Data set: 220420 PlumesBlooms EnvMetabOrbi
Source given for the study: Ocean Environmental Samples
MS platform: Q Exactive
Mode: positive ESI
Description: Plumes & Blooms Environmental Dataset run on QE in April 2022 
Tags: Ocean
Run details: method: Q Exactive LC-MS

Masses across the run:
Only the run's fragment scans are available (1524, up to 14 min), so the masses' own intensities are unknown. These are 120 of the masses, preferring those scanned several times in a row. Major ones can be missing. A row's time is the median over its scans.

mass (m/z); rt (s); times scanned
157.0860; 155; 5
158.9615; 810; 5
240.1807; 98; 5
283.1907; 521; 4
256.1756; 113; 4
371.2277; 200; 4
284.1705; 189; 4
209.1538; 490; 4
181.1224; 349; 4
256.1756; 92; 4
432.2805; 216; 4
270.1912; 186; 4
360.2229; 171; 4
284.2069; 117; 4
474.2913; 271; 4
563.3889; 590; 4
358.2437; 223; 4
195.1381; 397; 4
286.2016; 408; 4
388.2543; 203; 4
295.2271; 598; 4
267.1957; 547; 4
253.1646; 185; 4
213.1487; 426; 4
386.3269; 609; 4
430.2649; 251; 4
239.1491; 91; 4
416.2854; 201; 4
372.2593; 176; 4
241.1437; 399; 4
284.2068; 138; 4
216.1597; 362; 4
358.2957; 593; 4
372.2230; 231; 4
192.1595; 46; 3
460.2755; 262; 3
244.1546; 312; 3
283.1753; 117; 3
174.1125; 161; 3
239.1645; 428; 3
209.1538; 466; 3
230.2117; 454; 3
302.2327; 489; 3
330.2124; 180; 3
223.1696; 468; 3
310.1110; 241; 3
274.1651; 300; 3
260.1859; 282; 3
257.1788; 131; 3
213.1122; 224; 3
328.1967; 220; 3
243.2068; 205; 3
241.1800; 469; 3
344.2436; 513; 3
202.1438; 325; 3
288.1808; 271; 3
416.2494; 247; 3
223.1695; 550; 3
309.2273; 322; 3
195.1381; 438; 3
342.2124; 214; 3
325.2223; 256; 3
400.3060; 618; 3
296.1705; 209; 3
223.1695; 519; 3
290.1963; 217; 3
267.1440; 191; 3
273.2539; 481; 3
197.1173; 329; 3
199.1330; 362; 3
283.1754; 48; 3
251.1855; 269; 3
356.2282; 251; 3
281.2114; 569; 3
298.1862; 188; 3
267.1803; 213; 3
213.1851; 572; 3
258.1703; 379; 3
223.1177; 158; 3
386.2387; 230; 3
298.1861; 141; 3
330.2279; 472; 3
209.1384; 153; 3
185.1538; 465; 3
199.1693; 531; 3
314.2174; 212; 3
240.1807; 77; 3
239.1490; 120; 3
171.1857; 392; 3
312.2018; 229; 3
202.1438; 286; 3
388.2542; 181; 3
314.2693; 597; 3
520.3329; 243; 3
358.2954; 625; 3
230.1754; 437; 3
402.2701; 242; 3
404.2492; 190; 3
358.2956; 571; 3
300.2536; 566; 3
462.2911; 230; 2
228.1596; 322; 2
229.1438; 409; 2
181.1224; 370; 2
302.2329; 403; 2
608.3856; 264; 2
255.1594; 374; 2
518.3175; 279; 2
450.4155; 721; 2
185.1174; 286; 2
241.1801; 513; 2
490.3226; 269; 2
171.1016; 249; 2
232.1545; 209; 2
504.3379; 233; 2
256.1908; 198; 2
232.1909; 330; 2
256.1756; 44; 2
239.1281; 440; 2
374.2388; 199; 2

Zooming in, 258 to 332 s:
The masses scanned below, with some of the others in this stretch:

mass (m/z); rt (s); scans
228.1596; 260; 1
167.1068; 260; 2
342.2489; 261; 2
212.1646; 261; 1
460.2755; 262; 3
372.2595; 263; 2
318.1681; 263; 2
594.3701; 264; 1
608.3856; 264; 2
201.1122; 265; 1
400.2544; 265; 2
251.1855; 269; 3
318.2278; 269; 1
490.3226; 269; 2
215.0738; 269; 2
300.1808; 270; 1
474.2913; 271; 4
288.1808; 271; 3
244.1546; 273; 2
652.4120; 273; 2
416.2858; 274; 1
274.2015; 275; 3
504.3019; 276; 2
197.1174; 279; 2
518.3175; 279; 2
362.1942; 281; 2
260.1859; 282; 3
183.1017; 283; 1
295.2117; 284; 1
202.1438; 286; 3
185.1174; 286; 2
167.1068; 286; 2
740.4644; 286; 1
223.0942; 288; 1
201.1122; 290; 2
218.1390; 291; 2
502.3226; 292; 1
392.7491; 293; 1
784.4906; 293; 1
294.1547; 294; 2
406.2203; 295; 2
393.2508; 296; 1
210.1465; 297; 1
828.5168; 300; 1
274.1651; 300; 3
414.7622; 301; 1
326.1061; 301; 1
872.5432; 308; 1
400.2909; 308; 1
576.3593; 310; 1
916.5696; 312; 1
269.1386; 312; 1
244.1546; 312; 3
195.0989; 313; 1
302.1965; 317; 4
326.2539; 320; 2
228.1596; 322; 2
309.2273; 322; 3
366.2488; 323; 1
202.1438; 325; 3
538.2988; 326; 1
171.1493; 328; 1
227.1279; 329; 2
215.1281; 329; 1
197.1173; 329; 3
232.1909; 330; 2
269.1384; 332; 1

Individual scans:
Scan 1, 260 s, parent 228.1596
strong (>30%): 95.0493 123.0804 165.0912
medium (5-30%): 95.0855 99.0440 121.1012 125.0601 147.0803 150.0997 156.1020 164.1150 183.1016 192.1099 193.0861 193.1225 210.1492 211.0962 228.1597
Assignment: C12H22NO3+; most likely C12H18O3 as [M+NH4]+. No structure assigned. Confidence 0.96.
Chance of each structure for C12H18O3 [M+NH4]+:
  Jasmonic acid, CCC=CCC1C(=O)CCC1CC(=O)O: 0.16
  none of these: 0.84

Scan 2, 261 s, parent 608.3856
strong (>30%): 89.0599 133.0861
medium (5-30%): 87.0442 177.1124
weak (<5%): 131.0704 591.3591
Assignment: [M+NH4]+ of C26H54O14. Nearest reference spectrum HO-PEG13-OH, OCCOCCOCCOCCOCCOCCOCCOCCOCCOCCOCCOCCOCCO; the fit is partial, so an isomer is as likely.

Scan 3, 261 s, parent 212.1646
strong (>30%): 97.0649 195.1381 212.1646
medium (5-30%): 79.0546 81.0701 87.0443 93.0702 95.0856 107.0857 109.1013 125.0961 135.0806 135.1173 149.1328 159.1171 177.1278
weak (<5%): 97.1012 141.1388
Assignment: Composition C12H22NO2+; not identified further. Confidence 0.99.

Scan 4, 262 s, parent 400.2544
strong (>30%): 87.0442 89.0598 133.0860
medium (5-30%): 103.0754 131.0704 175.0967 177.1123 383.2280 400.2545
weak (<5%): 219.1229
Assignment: Fragment formulas: 175.0967 C8H15O4+, 133.0860 C6H13O3+, 131.0704 C6H11O3+, 103.0754 C5H11O2+, 89.0598 C4H9O2+, 87.0442 C4H7O2+. C17H38NO9+; most likely C17H34O9 as [M+NH4]+. No structure assigned. Confidence 0.99.

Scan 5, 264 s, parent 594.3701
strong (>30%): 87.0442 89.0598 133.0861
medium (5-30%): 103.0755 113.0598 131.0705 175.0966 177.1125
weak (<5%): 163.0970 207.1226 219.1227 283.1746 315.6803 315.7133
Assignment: C25H56NO14+; most likely C25H52O14 as [M+NH4]+. No structure assigned. Confidence 0.80.

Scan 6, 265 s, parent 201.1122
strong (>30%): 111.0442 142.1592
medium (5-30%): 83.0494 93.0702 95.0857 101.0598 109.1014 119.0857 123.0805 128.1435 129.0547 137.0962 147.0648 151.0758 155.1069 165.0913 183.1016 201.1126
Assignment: Precursor loses 2 H2O to 165.0913, CH2O2 + H2O to 137.0962. Assigned ions: 137.0962 C9H13O+, 111.0442 C6H7O2+. Composition C10H17O4+; not identified further. Confidence 0.97.

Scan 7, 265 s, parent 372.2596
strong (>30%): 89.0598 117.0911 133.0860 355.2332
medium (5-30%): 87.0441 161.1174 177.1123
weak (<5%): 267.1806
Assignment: Precursor loses NH3 to 355.2332. Assigned ions: 133.0860 C6H13O3+, 117.0911 C6H13O2+, 89.0598 C4H9O2+. [M+NH4]+ of C16H34O8, probably CCOCCOCCOCCOCCOCCOCCOCCO. Confidence 0.71. Likely class: Organooxygen compounds.
Chance of each structure for C16H34O8 [M+NH4]+:
  CCOCCOCCOCCOCCOCCOCCOCCO: 0.71
  none of these: 0.29

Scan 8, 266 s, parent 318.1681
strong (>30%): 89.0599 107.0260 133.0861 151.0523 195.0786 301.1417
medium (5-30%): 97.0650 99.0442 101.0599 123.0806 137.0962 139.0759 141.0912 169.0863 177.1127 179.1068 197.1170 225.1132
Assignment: Precursor loses NH3 to 301.1417. [M+NH4]+ of C12H25ClO6; best candidate, uncertain: OCCOCCOCCOCCOCCOCCCl. Confidence 0.53. Likely class: Organooxygen compounds.
Chance of each structure for C12H25ClO6 [M+NH4]+:
  OCCOCCOCCOCCOCCOCCCl: 0.53
  none of these: 0.47

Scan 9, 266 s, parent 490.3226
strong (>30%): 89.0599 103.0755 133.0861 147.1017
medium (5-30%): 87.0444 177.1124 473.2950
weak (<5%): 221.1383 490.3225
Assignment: Peaks explained: 147.1017 C7H15O3+, 133.0861 C6H13O3+, 103.0755 C5H11O2+, 89.0599 C4H9O2+. [M+NH4]+ of C21H44O11, probably COCCOCCOCCOCCOCCOCCOCCOCCOCCOCCO. Confidence 0.75. Likely class: Organooxygen compounds.
Chance of each structure for C21H44O11 [M+NH4]+:
  COCCOCCOCCOCCOCCOCCOCCOCCOCCOCCO: 0.75
  none of these: 0.25

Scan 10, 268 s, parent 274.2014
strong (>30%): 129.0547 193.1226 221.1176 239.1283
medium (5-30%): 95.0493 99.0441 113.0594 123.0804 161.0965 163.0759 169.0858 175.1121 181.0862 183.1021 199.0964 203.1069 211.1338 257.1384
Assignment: Composition C14H28NO4+; not identified further. Much of the strong signal is not assigned to this ion.

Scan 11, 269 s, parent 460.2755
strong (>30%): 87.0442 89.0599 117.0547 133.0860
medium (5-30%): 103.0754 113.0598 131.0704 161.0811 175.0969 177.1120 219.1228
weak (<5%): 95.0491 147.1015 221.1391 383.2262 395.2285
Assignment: C19H42NO11+; most likely C19H38O11 as [M+NH4]+. No structure assigned. Confidence 0.74.
Chance of each structure for C19H38O11 [M+NH4]+:
  O=C(O)CCOCCOCCOCCOCCOCCOCCOCCOCCO: 0.33
  COC(=O)COCCOCCOCCOCCOCCOCCOCCOCCO: 0.08
  none of these: 0.59

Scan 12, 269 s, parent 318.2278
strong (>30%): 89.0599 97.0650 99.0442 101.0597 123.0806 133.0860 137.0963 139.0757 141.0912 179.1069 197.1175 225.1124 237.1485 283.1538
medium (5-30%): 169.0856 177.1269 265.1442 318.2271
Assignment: Ion formula probably C16H32NO5+. This spectrum alone may not be enough to confirm it. Confidence 0.70.

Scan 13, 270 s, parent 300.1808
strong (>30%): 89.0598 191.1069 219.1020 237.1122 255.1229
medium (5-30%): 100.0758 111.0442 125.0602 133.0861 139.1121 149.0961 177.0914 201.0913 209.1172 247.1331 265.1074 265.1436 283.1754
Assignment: Fragment formulas: 255.1229 C13H19O5+, 237.1122 C13H17O4+, 191.1069 C12H15O2+, 89.0598 C4H9O2+. C15H26NO5+; most likely C15H22O5 as [M+NH4]+. No structure assigned. Confidence 0.94.

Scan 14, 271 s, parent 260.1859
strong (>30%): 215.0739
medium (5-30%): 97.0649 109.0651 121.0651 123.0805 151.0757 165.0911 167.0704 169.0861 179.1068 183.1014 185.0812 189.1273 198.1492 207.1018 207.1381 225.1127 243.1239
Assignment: Ion formula probably C13H26NO4+. Much of the strong signal is not assigned to this ion.

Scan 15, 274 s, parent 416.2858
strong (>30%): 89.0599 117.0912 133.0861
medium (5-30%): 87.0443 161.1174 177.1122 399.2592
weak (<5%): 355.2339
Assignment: Precursor loses NH3 to 399.2592. [M+NH4]+ of C18H38O9, probably 3,6,9,12,15,18,21,24-octaoxahexacosan-1-ol, CCOCCOCCOCCOCCOCCOCCOCCOCCO. Confidence 0.72. Likely class: Organooxygen compounds.
Chance of each structure for C18H38O9 [M+NH4]+:
  3,6,9,12,15,18,21,24-octaoxahexacosan-1-ol, CCOCCOCCOCCOCCOCCOCCOCCOCCO: 0.72
  none of these: 0.28

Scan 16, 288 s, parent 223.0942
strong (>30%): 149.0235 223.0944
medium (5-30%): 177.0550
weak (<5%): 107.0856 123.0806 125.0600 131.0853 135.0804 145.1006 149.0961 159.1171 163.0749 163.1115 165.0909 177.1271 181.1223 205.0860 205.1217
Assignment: Ion formula probably C10H16NaO4+.

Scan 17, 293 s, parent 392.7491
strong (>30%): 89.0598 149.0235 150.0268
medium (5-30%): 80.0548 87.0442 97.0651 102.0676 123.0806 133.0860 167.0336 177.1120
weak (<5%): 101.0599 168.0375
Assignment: Low-mass fragments fit 133.0860 C6H13O3+, 97.0651 C6H9O+, 89.0598 C4H9O2+, 87.0442 C4H7O2+. Commonly read as 133.0860 (polyethylene glycol unit), 89.0598 (polyethylene glycol unit), though other structures fit. No formula scored well. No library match.

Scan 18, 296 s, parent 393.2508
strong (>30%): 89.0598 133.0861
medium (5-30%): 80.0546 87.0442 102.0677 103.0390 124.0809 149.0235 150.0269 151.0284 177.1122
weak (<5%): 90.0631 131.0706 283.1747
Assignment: Low-mass fragments fit 133.0861 C6H13O3+, 103.0390 C4H7O3+, 89.0598 C4H9O2+, 87.0442 C4H7O2+. Commonly read as 133.0861 (polyethylene glycol unit), 89.0598 (polyethylene glycol unit), though other structures fit. No formula scored well. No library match.

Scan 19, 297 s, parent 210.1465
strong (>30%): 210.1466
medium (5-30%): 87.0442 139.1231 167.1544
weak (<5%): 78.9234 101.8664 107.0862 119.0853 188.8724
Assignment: Composition C10H21NNaO2+; not identified further. This ion alone may not settle the call.

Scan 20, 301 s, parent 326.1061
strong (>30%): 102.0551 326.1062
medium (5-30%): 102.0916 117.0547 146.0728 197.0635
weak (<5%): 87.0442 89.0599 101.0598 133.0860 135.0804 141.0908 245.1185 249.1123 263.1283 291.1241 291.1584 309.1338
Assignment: Precursor loses C5H7NO3 to 197.0635. Assigned ions: 197.0635 C10H13O2S+, 102.0916 C5H12NO+, 102.0551 C4H8NO2+. Ion formula probably C15H20NO5S+. Confidence 0.61.

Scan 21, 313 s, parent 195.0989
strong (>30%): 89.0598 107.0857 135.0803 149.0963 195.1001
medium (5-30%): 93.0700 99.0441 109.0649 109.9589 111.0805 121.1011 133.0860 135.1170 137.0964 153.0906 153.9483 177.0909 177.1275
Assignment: Ion formula probably C9H16NaO3+. This spectrum alone may not be enough to confirm it. Confidence 0.73.

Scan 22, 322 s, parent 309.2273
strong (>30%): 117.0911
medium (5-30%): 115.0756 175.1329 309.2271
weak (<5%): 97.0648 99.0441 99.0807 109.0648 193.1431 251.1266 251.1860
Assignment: C15H33O6+; most likely C15H32O6 as [M+H]+. No structure assigned. Confidence 0.97. Likely class: Organooxygen compounds.
Chance of each structure for C15H32O6 [M+H]+:
  PPG (5), CC(O)COC(C)COC(C)COC(C)COC(C)CO: 0.20
  OCCCOCCCOCCCOCCCOCCCO: 0.10
  CC(O)COCC(C)OC(C)COCC(C)OC(C)CO: 0.08
  CC(O)COC(C)COCC(C)OCC(C)OCC(C)O: 0.05
  CC(O)COCC(C)OCC(C)OCC(C)OCC(C)O (in silico): 0.03
  none of these: 0.54

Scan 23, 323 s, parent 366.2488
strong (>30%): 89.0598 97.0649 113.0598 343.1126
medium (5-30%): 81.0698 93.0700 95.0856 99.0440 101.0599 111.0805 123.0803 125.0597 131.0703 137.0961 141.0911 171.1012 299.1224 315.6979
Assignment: C17H36NO7+; most likely C17H32O7 as [M+NH4]+. No structure assigned. Confidence 0.94.

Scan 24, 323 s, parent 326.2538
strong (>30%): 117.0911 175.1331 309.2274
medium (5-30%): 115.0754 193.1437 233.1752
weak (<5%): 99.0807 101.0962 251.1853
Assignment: Elutes with scan 22, and together they fit one molecule, C15H32O6, as [M+H]+ there and [M+NH4]+ here. Precursor loses NH3 to 309.2274. Fragment formulas: 309.2274 C15H33O6+, 233.1752 C12H25O4+, 193.1437 C9H21O4+, 175.1331 C9H19O3+, 117.0911 C6H13O2+, 115.0754 C6H11O2+. Tentatively PPG (5), CC(O)COC(C)COC(C)COC(C)COC(C)CO or a related isomer (C15H32O6, [M+NH4]+). Confidence 0.57. Likely class: Organooxygen compounds.
Chance of each structure for C15H32O6 [M+NH4]+:
  PPG (5), CC(O)COC(C)COC(C)COC(C)COC(C)CO: 0.33
  OCCCOCCCOCCCOCCCOCCCO: 0.22
  CC(O)COCC(C)OCC(C)OCC(C)OCC(C)O (in silico): 0.06
  CC(O)COC(C)COCC(C)OCC(C)OCC(C)O: 0.04
  CC(O)COCC(C)OC(C)COCC(C)OC(C)CO: 0.03
  none of these: 0.32

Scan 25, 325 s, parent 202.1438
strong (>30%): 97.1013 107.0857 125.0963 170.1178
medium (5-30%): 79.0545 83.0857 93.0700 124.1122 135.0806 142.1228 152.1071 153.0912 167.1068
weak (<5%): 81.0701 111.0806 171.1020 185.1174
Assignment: Composition C10H20NO3+; not identified further. Confidence 1.00. Likely class: Fatty Acyls.

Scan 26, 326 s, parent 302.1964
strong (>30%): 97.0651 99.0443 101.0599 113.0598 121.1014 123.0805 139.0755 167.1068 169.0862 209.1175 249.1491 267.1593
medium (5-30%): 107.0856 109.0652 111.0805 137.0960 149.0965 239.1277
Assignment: Peaks explained: 249.1491 C15H21O3+, 209.1175 C12H17O3+, 169.0862 C9H13O3+, 167.1068 C10H15O2+, 139.0755 C8H11O2+, 113.0598 C6H9O2+. C15H28NO5+; most likely C15H24O5 as [M+NH4]+. No structure assigned. Confidence 0.97.

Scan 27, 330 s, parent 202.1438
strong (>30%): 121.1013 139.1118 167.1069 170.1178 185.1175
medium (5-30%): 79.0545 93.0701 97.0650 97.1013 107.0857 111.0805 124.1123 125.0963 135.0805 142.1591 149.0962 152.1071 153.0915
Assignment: Composition C10H20NO3+; not identified further. Confidence 1.00.

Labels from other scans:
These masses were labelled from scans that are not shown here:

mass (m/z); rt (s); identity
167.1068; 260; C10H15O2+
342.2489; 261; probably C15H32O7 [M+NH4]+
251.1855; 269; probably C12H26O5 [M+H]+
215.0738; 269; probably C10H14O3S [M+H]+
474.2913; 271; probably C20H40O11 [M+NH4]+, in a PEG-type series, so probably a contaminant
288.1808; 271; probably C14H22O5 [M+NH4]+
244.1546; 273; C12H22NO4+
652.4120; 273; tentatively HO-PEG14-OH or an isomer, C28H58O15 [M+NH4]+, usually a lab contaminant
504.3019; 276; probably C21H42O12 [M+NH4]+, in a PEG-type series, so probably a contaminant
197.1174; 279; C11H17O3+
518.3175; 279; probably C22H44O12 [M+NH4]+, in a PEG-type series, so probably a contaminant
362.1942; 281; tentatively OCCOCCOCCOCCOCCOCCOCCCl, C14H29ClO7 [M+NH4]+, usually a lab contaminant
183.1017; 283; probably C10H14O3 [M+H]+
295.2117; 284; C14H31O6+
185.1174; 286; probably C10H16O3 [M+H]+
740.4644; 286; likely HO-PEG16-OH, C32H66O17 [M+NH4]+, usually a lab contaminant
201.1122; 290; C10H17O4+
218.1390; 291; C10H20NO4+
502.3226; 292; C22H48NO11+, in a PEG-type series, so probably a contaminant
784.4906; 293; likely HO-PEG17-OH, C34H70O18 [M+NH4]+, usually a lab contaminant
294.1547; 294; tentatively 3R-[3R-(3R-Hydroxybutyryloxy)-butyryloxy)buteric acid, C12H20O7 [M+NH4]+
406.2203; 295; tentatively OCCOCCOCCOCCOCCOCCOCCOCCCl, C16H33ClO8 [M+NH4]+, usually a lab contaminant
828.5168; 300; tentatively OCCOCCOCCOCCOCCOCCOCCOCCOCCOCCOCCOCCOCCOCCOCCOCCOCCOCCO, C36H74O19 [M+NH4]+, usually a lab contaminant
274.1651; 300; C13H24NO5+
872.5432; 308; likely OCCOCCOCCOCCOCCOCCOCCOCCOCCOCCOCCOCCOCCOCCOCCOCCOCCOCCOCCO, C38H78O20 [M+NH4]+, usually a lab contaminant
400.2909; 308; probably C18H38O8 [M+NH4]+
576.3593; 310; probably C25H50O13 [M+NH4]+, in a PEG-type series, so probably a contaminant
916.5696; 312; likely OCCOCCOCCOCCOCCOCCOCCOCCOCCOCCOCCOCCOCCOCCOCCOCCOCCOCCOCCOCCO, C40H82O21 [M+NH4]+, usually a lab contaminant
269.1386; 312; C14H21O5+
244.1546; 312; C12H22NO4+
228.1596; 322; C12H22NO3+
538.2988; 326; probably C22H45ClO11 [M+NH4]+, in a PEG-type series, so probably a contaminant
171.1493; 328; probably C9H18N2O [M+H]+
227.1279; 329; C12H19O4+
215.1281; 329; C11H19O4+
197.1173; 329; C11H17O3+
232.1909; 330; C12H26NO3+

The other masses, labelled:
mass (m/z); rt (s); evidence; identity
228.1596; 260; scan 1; probably C12H18O3 [M+NH4]+
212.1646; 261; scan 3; C12H22NO2+
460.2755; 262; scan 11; probably C19H38O11 [M+NH4]+, in a PEG-type series, so probably a contaminant
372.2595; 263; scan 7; likely CCOCCOCCOCCOCCOCCOCCOCCO, C16H34O8 [M+NH4]+, usually a lab contaminant
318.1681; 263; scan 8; tentatively OCCOCCOCCOCCOCCOCCCl, C12H25ClO6 [M+NH4]+, usually a lab contaminant
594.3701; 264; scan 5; probably C25H52O14 [M+NH4]+, in a PEG-type series, so probably a contaminant
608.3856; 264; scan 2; tentatively HO-PEG13-OH or an isomer, C26H54O14 [M+NH4]+, usually a lab contaminant
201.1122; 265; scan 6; C10H17O4+
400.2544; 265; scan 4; probably C17H34O9 [M+NH4]+, in a PEG-type series, so probably a contaminant
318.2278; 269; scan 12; tentatively C16H32NO5+
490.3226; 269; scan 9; likely COCCOCCOCCOCCOCCOCCOCCOCCOCCOCCO, C21H44O11 [M+NH4]+, usually a lab contaminant
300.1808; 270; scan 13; probably C15H22O5 [M+NH4]+
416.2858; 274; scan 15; likely 3,6,9,12,15,18,21,24-octaoxahexacosan-1-ol, C18H38O9 [M+NH4]+, usually a lab contaminant
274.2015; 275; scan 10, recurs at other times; probably C14H28NO4+ (the spectrum may be mixed) (perhaps background, or a peak's tail)
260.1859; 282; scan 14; tentatively C13H26NO4+ (the spectrum may be mixed)
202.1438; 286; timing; probably [M+NH4]+ of the molecule that gives 185.1174 (C10H16O3)
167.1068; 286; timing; probably [M+H-H2O]+ of the molecule that gives 185.1174 (C10H16O3)
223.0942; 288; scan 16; tentatively C10H16NaO4+
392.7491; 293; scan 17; unlabelled
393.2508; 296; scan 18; unlabelled
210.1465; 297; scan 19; probably C10H21NNaO2+
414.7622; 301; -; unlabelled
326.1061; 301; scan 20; tentatively C15H20NO5S+
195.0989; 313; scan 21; tentatively C9H16NaO3+
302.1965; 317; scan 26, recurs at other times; probably C15H24O5 [M+NH4]+ (perhaps background, or a peak's tail)
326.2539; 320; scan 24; tentatively PPG (5) or an isomer, C15H32O6 [M+NH4]+, usually a lab contaminant
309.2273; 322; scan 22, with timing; probably [M+H]+ of the molecule that gives 326.2539 (tentatively PPG (5) or an isomer), usually a lab contaminant
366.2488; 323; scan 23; probably C17H32O7 [M+NH4]+
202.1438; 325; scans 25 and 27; C10H20NO3+
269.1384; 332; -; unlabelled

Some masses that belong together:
- At 286 s, 3 masses probably come from one molecule, C10H16O3: 185.1174 [M+H]+, 202.1438 [M+NH4]+ and 167.1068 [M+H-H2O]+.
- At 320 s, 2 masses probably come from one molecule, tentatively PPG (5) or an isomer (C15H32O6), usually a lab contaminant: 326.2539 [M+NH4]+ and 309.2273 [M+H]+.